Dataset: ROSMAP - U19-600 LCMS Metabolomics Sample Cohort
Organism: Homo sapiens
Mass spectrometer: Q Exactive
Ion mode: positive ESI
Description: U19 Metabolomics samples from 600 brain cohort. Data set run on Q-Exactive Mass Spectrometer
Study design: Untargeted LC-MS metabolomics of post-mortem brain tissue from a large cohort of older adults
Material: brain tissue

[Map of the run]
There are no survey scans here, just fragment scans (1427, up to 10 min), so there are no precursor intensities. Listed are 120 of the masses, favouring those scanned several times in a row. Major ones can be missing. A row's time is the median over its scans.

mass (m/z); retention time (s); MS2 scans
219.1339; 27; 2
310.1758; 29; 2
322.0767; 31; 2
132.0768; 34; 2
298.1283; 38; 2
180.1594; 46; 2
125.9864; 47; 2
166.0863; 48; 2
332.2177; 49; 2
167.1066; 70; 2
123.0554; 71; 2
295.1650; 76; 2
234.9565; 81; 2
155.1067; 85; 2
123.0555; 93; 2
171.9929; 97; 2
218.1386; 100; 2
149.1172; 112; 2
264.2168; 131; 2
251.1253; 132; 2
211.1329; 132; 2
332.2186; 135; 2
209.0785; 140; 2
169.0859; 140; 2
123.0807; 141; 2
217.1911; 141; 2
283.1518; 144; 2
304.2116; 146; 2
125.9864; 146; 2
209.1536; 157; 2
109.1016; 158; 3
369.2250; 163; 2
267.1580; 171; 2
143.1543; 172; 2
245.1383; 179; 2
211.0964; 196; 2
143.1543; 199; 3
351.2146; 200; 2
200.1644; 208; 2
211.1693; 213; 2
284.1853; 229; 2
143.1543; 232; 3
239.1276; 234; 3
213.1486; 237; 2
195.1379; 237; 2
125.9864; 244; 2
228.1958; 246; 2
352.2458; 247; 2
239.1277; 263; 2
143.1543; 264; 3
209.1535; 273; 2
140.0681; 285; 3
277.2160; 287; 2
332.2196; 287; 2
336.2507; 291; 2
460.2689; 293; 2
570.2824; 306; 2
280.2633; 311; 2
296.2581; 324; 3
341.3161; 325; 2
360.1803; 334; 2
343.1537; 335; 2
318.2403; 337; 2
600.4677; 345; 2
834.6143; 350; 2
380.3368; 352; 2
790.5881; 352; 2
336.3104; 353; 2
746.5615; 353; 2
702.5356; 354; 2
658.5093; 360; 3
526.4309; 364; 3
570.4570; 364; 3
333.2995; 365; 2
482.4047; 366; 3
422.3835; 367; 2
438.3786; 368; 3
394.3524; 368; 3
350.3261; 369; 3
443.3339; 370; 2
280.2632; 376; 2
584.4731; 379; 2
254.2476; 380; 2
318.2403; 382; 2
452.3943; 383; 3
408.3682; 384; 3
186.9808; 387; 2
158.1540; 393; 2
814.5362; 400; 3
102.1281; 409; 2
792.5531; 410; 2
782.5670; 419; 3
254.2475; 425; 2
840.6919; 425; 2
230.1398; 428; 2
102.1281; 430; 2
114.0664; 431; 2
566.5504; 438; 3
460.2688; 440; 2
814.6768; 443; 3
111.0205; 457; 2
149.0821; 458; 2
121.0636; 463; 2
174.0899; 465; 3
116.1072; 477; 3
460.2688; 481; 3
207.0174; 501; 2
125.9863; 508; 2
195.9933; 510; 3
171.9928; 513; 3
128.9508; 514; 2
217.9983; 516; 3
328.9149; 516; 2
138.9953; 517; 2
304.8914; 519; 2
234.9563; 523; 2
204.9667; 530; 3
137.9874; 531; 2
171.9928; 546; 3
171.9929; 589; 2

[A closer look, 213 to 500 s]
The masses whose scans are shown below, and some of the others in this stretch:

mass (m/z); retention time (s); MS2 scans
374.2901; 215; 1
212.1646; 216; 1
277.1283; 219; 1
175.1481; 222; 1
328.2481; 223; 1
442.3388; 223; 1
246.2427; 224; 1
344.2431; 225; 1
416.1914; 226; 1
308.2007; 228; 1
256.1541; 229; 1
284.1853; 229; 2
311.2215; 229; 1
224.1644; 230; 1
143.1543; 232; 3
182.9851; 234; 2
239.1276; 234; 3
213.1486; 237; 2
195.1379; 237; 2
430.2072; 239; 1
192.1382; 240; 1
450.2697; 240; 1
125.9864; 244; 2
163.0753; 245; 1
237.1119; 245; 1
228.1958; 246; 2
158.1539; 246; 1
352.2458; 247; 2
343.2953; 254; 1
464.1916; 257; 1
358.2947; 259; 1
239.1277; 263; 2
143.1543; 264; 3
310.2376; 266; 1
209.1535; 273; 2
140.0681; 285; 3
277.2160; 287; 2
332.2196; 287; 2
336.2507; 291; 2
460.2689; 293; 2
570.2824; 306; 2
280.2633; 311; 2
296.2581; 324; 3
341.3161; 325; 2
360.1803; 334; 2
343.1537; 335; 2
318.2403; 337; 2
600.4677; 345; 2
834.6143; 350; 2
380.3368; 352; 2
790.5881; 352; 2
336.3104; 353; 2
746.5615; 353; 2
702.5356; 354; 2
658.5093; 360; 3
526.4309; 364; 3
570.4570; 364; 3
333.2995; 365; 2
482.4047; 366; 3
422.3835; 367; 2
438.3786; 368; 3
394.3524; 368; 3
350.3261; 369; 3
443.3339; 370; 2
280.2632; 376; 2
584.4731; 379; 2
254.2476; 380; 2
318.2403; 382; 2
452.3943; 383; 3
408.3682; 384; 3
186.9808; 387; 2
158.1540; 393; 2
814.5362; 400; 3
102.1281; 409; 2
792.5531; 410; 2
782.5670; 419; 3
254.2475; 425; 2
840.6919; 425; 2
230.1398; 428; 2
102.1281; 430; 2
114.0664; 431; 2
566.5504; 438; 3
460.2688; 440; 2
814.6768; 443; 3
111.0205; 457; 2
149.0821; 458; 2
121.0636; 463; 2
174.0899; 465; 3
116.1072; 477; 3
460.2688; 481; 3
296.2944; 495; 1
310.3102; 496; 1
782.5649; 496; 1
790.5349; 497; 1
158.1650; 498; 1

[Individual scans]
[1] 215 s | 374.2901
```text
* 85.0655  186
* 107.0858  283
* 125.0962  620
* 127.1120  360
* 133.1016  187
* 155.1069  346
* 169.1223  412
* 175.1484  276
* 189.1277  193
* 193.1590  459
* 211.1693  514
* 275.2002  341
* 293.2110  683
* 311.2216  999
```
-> Ion C20H40NO5+, likely [M+NH4]+ of C20H36O5; structure open. This scan alone may not settle the call.
Peak formulas, by exact mass: 311.2216 C18H31O4+; 293.2110 C18H29O3+; 275.2002 C18H27O2+; 211.1693 C13H23O2+; 193.1590 C13H21O+; 189.1277 C13H17O+; 175.1484 C13H19+; 169.1223 C10H17O2+; 155.1069 C9H15O2+; 133.1016 C10H13+; 127.1120 C8H15O+; 125.0962 C8H13O+; 107.0858 C8H11+; 85.0655 C5H9O+

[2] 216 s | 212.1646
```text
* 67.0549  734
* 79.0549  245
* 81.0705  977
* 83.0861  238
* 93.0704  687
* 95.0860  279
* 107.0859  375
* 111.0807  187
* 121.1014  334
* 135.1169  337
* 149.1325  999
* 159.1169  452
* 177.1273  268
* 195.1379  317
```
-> Ion formula C12H22NO2+; adduct and structure open.
Peak formulas, by exact mass: 195.1379 C12H19O2+ (loss of NH3); 177.1273 C12H17O+ (loss of H2O + NH3); 159.1169 C12H15+ (loss of 2 H2O + NH3); 149.1325 C11H17+ (loss of CH5NO2); 135.1169 C10H15+ (loss of C2H7NO2); 121.1014 C9H13+ (loss of C3H9NO2); 111.0807 C7H11O+; 107.0859 C8H11+; 95.0860 C7H11+; 93.0704 C7H9+; 83.0861 C6H11+; 81.0705 C6H9+; 79.0549 C6H7+; 67.0549 C5H7+

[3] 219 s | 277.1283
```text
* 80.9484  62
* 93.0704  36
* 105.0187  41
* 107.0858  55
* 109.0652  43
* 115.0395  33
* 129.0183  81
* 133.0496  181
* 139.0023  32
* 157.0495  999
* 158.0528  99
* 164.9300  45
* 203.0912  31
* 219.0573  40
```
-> Best structure, with high confidence: Triethyl citrate, CCOC(=O)CC(O)(CC(=O)OCC)C(=O)OCC (C12H20O7, [M+H]+).
Peak formulas, by exact mass: 157.0495 C7H9O4+; 133.0496 C5H9O4+; 129.0183 C5H5O4+; 109.0652 C7H9O+; 107.0858 C8H11+; 105.0187 C3H5O4+
Possible structures for C12H20O7 [M+H]+ (probability): Triethyl citrate, CCOC(=O)CC(O)(CC(=O)OCC)C(=O)OCC: 90%; none of these: 10%

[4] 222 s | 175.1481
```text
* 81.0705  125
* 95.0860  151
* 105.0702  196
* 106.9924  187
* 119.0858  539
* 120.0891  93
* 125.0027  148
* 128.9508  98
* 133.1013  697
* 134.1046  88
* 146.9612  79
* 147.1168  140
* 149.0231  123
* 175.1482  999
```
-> Ion formula C13H19+; adduct and structure open.
Peak formulas, by exact mass: 175.1482 C13H19+ precursor; 147.1168 C11H15+ (loss of C2H4); 133.1013 C10H13+ (loss of C3H6); 119.0858 C9H11+ (loss of C4H8); 105.0702 C8H9+ (loss of C5H10); 95.0860 C7H11+ (loss of C6H8); 81.0705 C6H9+ (loss of C7H10)

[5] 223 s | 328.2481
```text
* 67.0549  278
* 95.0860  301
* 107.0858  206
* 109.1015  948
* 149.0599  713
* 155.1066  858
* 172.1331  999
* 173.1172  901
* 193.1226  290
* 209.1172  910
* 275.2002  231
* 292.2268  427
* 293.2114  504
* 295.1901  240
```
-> Ion formula C18H34NO4+; adduct and structure open.
Peak formulas, by exact mass: 293.2114 C18H29O3+ (loss of H2O + NH3); 292.2268 C18H30NO2+ (loss of 2 H2O); 275.2002 C18H27O2+ (loss of 2 H2O + NH3); 173.1172 C9H17O3+; 172.1331 C9H18NO2+; 155.1066 C9H15O2+; 149.0599 C9H9O2+; 109.1015 C8H13+; 107.0858 C8H11+; 95.0860 C7H11+; 67.0549 C5H7+

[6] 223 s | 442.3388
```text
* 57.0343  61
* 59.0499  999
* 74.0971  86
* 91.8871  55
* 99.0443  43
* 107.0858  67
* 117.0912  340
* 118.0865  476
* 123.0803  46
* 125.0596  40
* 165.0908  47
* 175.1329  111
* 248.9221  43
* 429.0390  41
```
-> Ion formula C21H48NO8+; adduct and structure open.
Peak formulas, by exact mass: 175.1329 C9H19O3+; 165.0908 C10H13O2+; 123.0803 C8H11O+; 117.0912 C6H13O2+; 107.0858 C8H11+; 99.0443 C5H7O2+; 59.0499 C3H7O+; 57.0343 C3H5O+

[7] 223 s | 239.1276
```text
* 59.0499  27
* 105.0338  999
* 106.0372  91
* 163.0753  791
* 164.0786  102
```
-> Ion C13H19O4+, likely [M+H]+ of C13H18O4; structure open.
Peak formulas, by exact mass: 163.0753 C10H11O2+ (loss of C3H8O2); 105.0338 C7H5O+

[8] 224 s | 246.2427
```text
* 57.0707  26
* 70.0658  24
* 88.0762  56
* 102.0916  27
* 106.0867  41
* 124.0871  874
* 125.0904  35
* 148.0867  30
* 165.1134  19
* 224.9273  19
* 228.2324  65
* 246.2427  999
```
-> Ion formula C14H32NO2+; adduct and structure open.

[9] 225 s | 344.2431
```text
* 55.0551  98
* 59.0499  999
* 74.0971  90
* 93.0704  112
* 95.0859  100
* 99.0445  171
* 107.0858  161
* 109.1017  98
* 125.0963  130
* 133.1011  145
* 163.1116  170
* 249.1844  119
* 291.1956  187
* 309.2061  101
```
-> Ion C18H34NO5+, likely [M+NH4]+ of C18H30O5; structure open.
Peak formulas, by exact mass: 309.2061 C18H29O4+ (loss of H2O + NH3); 291.1956 C18H27O3+ (loss of 2 H2O + NH3); 249.1844 C16H25O2+; 163.1116 C11H15O+; 133.1011 C10H13+; 125.0963 C8H13O+; 109.1017 C8H13+; 107.0858 C8H11+; 99.0445 C5H7O2+; 95.0859 C7H11+; 93.0704 C7H9+; 59.0499 C3H7O+; 55.0551 C4H7+

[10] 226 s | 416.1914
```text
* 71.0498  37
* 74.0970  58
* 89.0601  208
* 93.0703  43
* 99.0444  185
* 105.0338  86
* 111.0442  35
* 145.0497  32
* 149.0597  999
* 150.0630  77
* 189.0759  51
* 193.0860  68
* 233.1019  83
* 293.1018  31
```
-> Ion C19H30NO9+, likely [M+NH4]+ of C19H26O9; structure open. Likely class: Benzene and substituted derivatives.
Peak formulas, by exact mass: 233.1019 C10H17O6+; 193.0860 C11H13O3+; 189.0759 C8H13O5+; 149.0597 C9H9O2+; 105.0338 C7H5O+; 99.0444 C5H7O2+; 93.0703 C7H9+; 89.0601 C4H9O2+
Possible structures for C19H26O9 [M+NH4]+ (probability): O=C(CCC(=O)OCCOCCOC(=O)c1ccccc1)OCCOCCO (in silico): 21%; none of these: 79%

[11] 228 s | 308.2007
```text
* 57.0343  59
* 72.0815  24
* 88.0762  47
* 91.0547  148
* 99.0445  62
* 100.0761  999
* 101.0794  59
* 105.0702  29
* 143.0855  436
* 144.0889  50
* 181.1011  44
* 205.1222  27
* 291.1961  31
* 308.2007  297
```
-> Ion formula C21H26NO+; adduct and structure open.
Peak formulas, by exact mass: 308.2007 C21H26NO+ precursor; 181.1011 C14H13+; 143.0855 C11H11+; 100.0761 C5H10NO+; 91.0547 C7H7+; 88.0762 C4H10NO+; 57.0343 C3H5O+
Possible structures for C21H27NO2 [M+H-H2O]+ (probability): CCC(=O)N(C)CC(C)C(O)(Cc1ccccc1)c1ccccc1: 4%; 3-methyl-4-morpholin-4-yl-1,2-diphenylbutan-2-ol, CC(CN1CCOCC1)C(O)(Cc1ccccc1)c1ccccc1: 3%; Norpropoxyphene, CCC(=O)OC(Cc1ccccc1)(c1ccccc1)C(C)CNC: 3%; none of these: 90%

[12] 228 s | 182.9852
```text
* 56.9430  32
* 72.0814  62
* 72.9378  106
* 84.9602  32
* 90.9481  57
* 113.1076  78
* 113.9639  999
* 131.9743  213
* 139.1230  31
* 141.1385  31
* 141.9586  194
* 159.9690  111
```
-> Reads as inorganic or metal-containing ion.

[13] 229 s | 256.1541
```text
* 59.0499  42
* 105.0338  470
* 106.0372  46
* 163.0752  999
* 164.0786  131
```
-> Ion C13H22NO4+, likely [M+NH4]+ of C13H18O4; structure open. Likely class: Benzene and substituted derivatives.
Peak formulas, by exact mass: 163.0752 C10H11O2+; 105.0338 C7H5O+; 59.0499 C3H7O+
Possible structures for C13H18O4 [M+NH4]+ (probability): 1-(2-hydroxypropoxy)propan-2-yl benzoate, CC(O)COCC(C)OC(=O)c1ccccc1: 13%; 1-(1-hydroxypropan-2-yloxy)propan-2-yl benzoate, CC(CO)OCC(C)OC(=O)c1ccccc1: 10%; 2-(2-hydroxypropoxy)propyl benzoate, CC(O)COC(C)COC(=O)c1ccccc1: 4%; 2-(1-hydroxypropan-2-yloxy)propyl benzoate, CC(CO)OC(C)COC(=O)c1ccccc1: 3%; none of these: 70%

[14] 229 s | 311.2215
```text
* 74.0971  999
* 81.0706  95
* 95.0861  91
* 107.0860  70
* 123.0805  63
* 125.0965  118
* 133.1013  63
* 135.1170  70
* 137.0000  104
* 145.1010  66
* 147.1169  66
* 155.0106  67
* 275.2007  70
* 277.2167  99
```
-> Ion formula C18H31O4+; adduct and structure open. Some main peaks are unassigned, so the spectrum may be mixed.

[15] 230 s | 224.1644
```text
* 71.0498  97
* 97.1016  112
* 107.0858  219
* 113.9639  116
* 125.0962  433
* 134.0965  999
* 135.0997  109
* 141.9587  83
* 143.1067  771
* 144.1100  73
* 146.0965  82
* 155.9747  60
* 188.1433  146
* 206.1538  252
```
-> Ion formula C13H22NO2+; adduct and structure open.
Peak formulas, by exact mass: 206.1538 C13H20NO+ (loss of H2O); 188.1433 C13H18N+ (loss of 2 H2O); 146.0965 C10H12N+; 143.1067 C8H15O2+ (loss of C5H7N); 134.0965 C9H12N+ (loss of C4H10O2); 125.0962 C8H13O+ (loss of C5H9NO); 107.0858 C8H11+; 97.1016 C7H13+; 71.0498 C4H7O+

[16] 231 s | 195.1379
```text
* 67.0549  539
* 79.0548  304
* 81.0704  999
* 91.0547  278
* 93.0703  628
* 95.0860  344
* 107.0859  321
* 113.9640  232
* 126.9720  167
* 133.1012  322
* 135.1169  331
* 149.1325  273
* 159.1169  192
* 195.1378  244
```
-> Ion formula C12H19O2+; adduct and structure open.
Peak formulas, by exact mass: 195.1378 C12H19O2+ precursor; 159.1169 C12H15+ (loss of 2 H2O); 149.1325 C11H17+ (loss of CH2O2); 135.1169 C10H15+ (loss of C2H4O2); 133.1012 C10H13+ (loss of C2H6O2); 107.0859 C8H11+ (loss of C4H8O2); 95.0860 C7H11+; 93.0703 C7H9+; 91.0547 C7H7+; 81.0704 C6H9+; 79.0548 C6H7+; 67.0549 C5H7+

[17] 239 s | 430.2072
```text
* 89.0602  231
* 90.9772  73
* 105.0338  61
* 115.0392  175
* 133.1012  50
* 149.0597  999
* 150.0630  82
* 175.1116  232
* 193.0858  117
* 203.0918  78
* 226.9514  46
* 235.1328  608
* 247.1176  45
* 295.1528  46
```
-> Ion C20H32NO9+, likely [M+NH4]+ of C20H28O9; structure open.
Peak formulas, by exact mass: 247.1176 C11H19O6+; 235.1328 C14H19O3+; 203.0918 C9H15O5+; 193.0858 C11H13O3+; 175.1116 C12H15O+; 149.0597 C9H9O2+; 133.1012 C10H13+; 115.0392 C5H7O3+; 105.0338 C7H5O+; 89.0602 C4H9O2+
Possible structures for C20H28O9 [M+NH4]+ (probability): O=C(CCCC(=O)OCCOCCOC(=O)c1ccccc1)OCCOCCO (in silico): 12%; none of these: 88%

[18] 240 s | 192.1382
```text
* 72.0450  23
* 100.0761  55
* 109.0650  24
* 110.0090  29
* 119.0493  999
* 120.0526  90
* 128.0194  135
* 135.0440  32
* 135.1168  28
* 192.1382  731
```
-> Ion formula C12H18NO+; adduct and structure open.
Peak formulas, by exact mass: 192.1382 C12H18NO+ precursor; 119.0493 C8H7O+ (loss of C4H11N); 100.0761 C5H10NO+ (loss of C7H8)

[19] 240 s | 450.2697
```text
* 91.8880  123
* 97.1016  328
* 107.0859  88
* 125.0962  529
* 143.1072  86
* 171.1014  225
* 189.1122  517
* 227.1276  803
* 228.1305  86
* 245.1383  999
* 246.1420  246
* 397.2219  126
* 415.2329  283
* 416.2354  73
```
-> Best ion formula, uncertain: C21H40NO9+.
Peak formulas, by exact mass: 415.2329 C21H35O8+ (loss of H2O + NH3); 397.2219 C21H33O7+ (loss of 2 H2O + NH3); 245.1383 C12H21O5+; 227.1276 C12H19O4+; 189.1122 C9H17O4+; 171.1014 C9H15O3+; 143.1072 C8H15O2+; 125.0962 C8H13O+; 107.0859 C8H11+; 97.1016 C7H13+

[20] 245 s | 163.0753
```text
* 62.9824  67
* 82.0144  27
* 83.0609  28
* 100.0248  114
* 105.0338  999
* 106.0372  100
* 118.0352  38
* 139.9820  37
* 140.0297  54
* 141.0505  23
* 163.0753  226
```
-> Ion formula C10H11O2+; adduct and structure open.
Peak formulas, by exact mass: 163.0753 C10H11O2+ precursor; 105.0338 C7H5O+ (loss of C3H6O)

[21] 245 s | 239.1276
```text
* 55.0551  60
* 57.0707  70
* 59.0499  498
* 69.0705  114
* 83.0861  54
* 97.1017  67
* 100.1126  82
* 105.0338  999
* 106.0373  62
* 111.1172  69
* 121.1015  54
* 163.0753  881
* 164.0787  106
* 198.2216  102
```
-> Ion C13H19O4+, likely [M+H]+ of C13H18O4; structure open.
Peak formulas, by exact mass: 163.0753 C10H11O2+ (loss of C3H8O2); 121.1015 C9H13+; 111.1172 C8H15+; 105.0338 C7H5O+; 97.1017 C7H13+; 83.0861 C6H11+; 69.0705 C5H9+; 59.0499 C3H7O+; 57.0707 C4H9+; 55.0551 C4H7+

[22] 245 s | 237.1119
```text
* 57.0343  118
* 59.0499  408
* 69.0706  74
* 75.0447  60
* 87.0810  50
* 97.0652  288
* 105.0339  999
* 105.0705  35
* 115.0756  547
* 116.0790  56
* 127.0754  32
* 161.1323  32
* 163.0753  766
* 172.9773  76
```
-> Ion C13H17O4+, likely [M+H]+ of C13H16O4; structure open.
Peak formulas, by exact mass: 163.0753 C10H11O2+ (loss of C3H6O2); 115.0756 C6H11O2+; 105.0339 C7H5O+; 97.0652 C6H9O+; 87.0810 C5H11O+; 75.0447 C3H7O2+; 69.0706 C5H9+; 59.0499 C3H7O+; 57.0343 C3H5O+

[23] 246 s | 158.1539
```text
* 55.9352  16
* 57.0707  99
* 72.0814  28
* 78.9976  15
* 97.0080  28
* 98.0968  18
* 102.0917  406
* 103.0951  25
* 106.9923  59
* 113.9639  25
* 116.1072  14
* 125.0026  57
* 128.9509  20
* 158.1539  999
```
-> Ion formula C9H20NO+; adduct and structure open.
Peak formulas, by exact mass: 158.1539 C9H20NO+ precursor; 102.0917 C5H12NO+ (loss of C4H8); 98.0968 C6H12N+ (loss of C3H8O); 72.0814 C4H10N+ (loss of C5H10O); 57.0707 C4H9+

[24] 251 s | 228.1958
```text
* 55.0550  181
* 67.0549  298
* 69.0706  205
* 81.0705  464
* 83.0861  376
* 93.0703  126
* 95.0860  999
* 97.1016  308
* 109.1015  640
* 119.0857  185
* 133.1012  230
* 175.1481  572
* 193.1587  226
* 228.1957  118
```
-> Ion formula C13H26NO2+; adduct and structure open.
Peak formulas, by exact mass: 228.1957 C13H26NO2+ precursor; 193.1587 C13H21O+ (loss of H2O + NH3); 175.1481 C13H19+ (loss of 2 H2O + NH3); 133.1012 C10H13+; 119.0857 C9H11+; 109.1015 C8H13+; 97.1016 C7H13+; 95.0860 C7H11+; 93.0703 C7H9+; 83.0861 C6H11+; 81.0705 C6H9+; 69.0706 C5H9+; 67.0549 C5H7+; 55.0550 C4H7+

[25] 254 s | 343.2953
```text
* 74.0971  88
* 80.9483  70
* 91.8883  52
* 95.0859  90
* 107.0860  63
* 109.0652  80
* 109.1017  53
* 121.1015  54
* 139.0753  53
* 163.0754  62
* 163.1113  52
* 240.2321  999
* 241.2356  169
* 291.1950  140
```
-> Ion formula C19H39N2O3+; adduct and structure open.
Peak formulas, by exact mass: 240.2321 C15H30NO+; 163.1113 C11H15O+; 163.0754 C10H11O2+; 139.0753 C8H11O2+; 121.1015 C9H13+; 109.1017 C8H13+; 109.0652 C7H9O+; 107.0860 C8H11+; 95.0859 C7H11+; 74.0971 C4H12N+

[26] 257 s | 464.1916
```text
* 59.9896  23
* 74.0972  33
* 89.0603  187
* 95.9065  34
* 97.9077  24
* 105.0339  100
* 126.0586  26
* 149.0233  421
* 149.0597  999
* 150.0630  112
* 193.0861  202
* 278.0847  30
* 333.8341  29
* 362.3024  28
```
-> Ion C23H30NO9+, likely [M+NH4]+ of C23H26O9; structure open.
Peak formulas, by exact mass: 193.0861 C11H13O3+; 149.0597 C9H9O2+; 149.0233 C8H5O3+; 105.0339 C7H5O+; 89.0603 C4H9O2+
Possible structures for C23H26O9 [M+NH4]+ (probability): O=C(OCCOCCOC(=O)c1ccccc1C(=O)OCCOCCO)c1ccccc1 (in silico): 23%; none of these: 77%

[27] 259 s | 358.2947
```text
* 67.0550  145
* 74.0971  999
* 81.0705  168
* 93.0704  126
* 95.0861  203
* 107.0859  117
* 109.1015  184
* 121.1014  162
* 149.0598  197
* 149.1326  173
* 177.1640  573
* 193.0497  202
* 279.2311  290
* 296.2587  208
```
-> Ion formula C20H40NO4+; adduct and structure open.
Peak formulas, by exact mass: 296.2587 C18H34NO2+ (loss of C2H6O2); 177.1640 C13H21+; 149.1326 C11H17+; 149.0598 C9H9O2+; 121.1014 C9H13+; 109.1015 C8H13+; 107.0859 C8H11+; 95.0861 C7H11+; 93.0704 C7H9+; 81.0705 C6H9+; 74.0971 C4H12N+; 67.0550 C5H7+

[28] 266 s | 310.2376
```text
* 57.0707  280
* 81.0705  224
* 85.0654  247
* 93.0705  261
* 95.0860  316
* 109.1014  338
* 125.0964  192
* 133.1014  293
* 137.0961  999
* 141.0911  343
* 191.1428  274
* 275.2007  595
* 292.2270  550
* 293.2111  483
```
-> Ion formula C18H32NO3+; adduct and structure open.
Peak formulas, by exact mass: 293.2111 C18H29O3+ (loss of NH3); 292.2270 C18H30NO2+ (loss of H2O); 275.2007 C18H27O2+ (loss of H2O + NH3); 191.1428 C13H19O+; 141.0911 C8H13O2+; 137.0961 C9H13O+; 133.1014 C10H13+; 125.0964 C8H13O+; 109.1014 C8H13+; 95.0860 C7H11+; 93.0705 C7H9+; 85.0654 C5H9O+; 81.0705 C6H9+; 57.0707 C4H9+

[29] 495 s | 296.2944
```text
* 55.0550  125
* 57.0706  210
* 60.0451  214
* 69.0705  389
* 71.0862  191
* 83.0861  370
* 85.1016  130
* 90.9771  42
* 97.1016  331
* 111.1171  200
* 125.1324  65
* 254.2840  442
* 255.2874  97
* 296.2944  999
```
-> Ion formula C19H38NO+; adduct and structure open.
Peak formulas, by exact mass: 296.2944 C19H38NO+ precursor; 254.2840 C17H36N+ (loss of C2H2O); 125.1324 C9H17+; 111.1171 C8H15+; 97.1016 C7H13+; 85.1016 C6H13+; 83.0861 C6H11+; 71.0862 C5H11+; 69.0705 C5H9+; 60.0451 C2H6NO+; 57.0706 C4H9+; 55.0550 C4H7+

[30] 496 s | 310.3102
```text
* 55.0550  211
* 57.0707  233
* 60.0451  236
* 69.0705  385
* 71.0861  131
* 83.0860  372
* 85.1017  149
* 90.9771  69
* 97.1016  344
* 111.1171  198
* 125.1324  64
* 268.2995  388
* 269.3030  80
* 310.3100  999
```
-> Ion formula C20H40NO+; adduct and structure open.
Peak formulas, by exact mass: 310.3100 C20H40NO+ precursor; 268.2995 C18H38N+ (loss of C2H2O); 125.1324 C9H17+; 111.1171 C8H15+; 97.1016 C7H13+; 85.1017 C6H13+; 83.0860 C6H11+; 71.0861 C5H11+; 69.0705 C5H9+; 60.0451 C2H6NO+; 57.0707 C4H9+; 55.0550 C4H7+

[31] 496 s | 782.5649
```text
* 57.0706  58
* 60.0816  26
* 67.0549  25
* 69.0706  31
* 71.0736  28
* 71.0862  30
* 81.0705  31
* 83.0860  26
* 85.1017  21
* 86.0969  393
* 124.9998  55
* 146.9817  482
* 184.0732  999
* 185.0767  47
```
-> Ion formula C42H82NNaO8P+; adduct and structure open. Likely class: Glycerophospholipids.
Peak formulas, by exact mass: 146.9817 C2H5NaO4P+; 86.0969 C5H12N+; 57.0706 C4H9+

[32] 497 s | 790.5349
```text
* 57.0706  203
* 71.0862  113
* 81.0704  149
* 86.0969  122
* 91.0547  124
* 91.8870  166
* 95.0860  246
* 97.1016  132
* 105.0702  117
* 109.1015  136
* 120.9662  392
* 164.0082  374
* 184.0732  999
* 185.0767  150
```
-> Ion formula C43H78NNaO8P+; adduct and structure open. This ion alone may not settle the call.
Peak formulas, by exact mass: 164.0082 C2H8NNaO4P+; 109.1015 C8H13+; 105.0702 C8H9+; 97.1016 C7H13+; 95.0860 C7H11+; 91.0547 C7H7+; 86.0969 C5H12N+; 81.0704 C6H9+; 71.0862 C5H11+; 57.0706 C4H9+

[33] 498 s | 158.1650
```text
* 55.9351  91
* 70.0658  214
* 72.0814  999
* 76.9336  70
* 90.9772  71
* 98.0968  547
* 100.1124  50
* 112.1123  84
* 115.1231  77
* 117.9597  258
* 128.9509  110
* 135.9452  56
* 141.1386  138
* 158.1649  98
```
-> Ion C8H20N3+, likely [M+H]+ of C8H19N3; structure open.
Peak formulas, by exact mass: 158.1649 C8H20N3+ precursor; 141.1386 C8H17N2+ (loss of NH3); 115.1231 C6H15N2+ (loss of C2H5N); 112.1123 C7H14N+ (loss of CH6N2); 100.1124 C6H14N+ (loss of C2H6N2); 98.0968 C6H12N+ (loss of C2H8N2); 72.0814 C4H10N+ (loss of C4H10N2); 70.0658 C4H8N+ (loss of C4H12N2)
Possible structures for C8H19N3 [M+H]+ (probability): 1,4,7-Triazacycloundecane, C1CCNCCNCCNC1: 50%; 1,4,8-triazacycloundecane, C1CNCCCNCCNC1: 5%; none of these: 45%

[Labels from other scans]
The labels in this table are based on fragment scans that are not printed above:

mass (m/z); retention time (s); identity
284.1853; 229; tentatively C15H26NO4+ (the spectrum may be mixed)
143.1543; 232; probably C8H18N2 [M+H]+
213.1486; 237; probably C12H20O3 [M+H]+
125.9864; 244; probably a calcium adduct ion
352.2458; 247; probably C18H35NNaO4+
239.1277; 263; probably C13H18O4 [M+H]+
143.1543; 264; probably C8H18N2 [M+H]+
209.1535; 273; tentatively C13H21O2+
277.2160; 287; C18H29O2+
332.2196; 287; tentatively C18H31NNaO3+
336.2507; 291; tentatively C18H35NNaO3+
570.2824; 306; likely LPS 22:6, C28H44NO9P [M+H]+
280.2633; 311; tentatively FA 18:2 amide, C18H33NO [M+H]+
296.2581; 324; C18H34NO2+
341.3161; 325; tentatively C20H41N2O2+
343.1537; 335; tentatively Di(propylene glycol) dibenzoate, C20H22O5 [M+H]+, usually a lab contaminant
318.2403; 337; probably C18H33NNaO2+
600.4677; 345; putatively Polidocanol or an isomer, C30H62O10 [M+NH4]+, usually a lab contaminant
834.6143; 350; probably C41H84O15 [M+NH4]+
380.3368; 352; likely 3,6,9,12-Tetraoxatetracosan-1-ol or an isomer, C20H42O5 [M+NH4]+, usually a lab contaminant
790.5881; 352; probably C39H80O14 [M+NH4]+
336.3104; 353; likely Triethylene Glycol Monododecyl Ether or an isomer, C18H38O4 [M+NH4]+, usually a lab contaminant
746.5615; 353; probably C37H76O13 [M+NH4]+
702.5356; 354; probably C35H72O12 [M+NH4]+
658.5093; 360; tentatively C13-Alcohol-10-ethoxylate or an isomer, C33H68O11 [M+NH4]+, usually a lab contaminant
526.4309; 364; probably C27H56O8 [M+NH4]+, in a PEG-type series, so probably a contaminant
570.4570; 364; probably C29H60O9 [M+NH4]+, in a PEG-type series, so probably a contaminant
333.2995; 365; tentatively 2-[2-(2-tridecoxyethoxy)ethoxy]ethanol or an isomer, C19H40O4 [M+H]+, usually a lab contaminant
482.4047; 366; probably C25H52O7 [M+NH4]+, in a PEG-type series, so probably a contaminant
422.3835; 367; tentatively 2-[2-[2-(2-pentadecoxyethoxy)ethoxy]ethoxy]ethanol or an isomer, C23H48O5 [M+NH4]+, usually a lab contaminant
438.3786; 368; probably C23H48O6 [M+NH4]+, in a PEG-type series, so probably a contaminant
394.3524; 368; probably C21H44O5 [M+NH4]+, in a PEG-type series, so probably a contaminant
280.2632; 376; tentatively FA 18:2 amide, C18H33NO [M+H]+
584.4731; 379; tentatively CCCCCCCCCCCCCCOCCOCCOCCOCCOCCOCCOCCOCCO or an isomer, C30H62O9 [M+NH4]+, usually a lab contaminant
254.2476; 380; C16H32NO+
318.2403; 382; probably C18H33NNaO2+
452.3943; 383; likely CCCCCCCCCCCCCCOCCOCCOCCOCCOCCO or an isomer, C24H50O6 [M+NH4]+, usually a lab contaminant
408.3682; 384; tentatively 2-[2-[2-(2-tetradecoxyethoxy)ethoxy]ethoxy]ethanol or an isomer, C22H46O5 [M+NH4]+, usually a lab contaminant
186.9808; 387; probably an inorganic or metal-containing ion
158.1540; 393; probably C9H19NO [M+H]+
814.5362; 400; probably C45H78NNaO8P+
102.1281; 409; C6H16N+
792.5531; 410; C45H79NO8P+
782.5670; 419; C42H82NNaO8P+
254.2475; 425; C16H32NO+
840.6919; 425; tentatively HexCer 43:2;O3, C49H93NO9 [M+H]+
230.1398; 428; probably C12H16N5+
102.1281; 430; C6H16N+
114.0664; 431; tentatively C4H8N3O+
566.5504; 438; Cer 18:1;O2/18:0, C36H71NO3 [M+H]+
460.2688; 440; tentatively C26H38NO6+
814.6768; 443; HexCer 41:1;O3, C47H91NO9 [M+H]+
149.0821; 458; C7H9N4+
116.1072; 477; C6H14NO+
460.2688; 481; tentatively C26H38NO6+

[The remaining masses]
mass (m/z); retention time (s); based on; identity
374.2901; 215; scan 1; probably C20H36O5 [M+NH4]+
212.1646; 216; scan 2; C12H22NO2+
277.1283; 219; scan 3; Triethyl citrate, C12H20O7 [M+H]+, usually a lab contaminant
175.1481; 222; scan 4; C13H19+
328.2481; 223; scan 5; C18H34NO4+
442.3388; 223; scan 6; C21H48NO8+
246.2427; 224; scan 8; probably C14H32NO2+
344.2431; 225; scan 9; probably C18H30O5 [M+NH4]+
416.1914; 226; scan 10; probably C19H26O9 [M+NH4]+
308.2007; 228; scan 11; C21H26NO+
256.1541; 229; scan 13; probably C13H18O4 [M+NH4]+
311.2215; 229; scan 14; probably C18H31O4+ (the spectrum may be mixed)
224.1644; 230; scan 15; C13H22NO2+
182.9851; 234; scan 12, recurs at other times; probably an inorganic or metal-containing ion (perhaps background, or a peak's tail)
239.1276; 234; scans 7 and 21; probably C13H18O4 [M+H]+
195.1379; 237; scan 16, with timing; probably [M+H-H2O]+ of the molecule that gives 213.1486 (C12H20O3)
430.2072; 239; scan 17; probably C20H28O9 [M+NH4]+
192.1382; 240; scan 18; C12H18NO+
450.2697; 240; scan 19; tentatively C21H40NO9+
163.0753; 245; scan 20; C10H11O2+
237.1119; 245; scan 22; probably C13H16O4 [M+H]+
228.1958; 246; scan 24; C13H26NO2+
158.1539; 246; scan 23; C9H20NO+
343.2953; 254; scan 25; C19H39N2O3+
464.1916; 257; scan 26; probably C23H26O9 [M+NH4]+
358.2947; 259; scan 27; C20H40NO4+
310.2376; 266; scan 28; C18H32NO3+
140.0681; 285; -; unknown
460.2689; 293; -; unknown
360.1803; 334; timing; probably [M+NH4]+ of the molecule that gives 343.1537 (tentatively Di(propylene glycol) dibenzoate), usually a lab contaminant
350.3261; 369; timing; probably [M+NH4]+ of the molecule that gives 333.2995 (tentatively 2-[2-(2-tridecoxyethoxy)ethoxy]ethanol or an isomer), usually a lab contaminant
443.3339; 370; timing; probably [M+Na]+ of the molecule that gives 438.3786 (C23H48O6), in a PEG-type series, so probably a contaminant
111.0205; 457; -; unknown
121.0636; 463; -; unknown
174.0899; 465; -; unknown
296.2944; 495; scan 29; C19H38NO+
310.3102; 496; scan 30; C20H40NO+
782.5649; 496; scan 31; C42H82NNaO8P+
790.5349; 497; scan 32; probably C43H78NNaO8P+
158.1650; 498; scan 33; probably C8H19N3 [M+H]+

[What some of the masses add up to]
- At 237 s, 2 masses probably come from one molecule, C12H20O3: 213.1486 [M+H]+ and 195.1379 [M+H-H2O]+.
- At 335 s, 2 masses probably come from one molecule, tentatively Di(propylene glycol) dibenzoate (C20H22O5), usually a lab contaminant: 343.1537 [M+H]+ and 360.1803 [M+NH4]+.
- At 365 s, 2 masses probably come from one molecule, tentatively 2-[2-(2-tridecoxyethoxy)ethoxy]ethanol or an isomer (C19H40O4), usually a lab contaminant: 333.2995 [M+H]+ and 350.3261 [M+NH4]+.
- At 368 s, 2 masses probably come from one molecule, C23H48O6, in a PEG-type series, so probably a contaminant: 438.3786 [M+NH4]+ and 443.3339 [M+Na]+.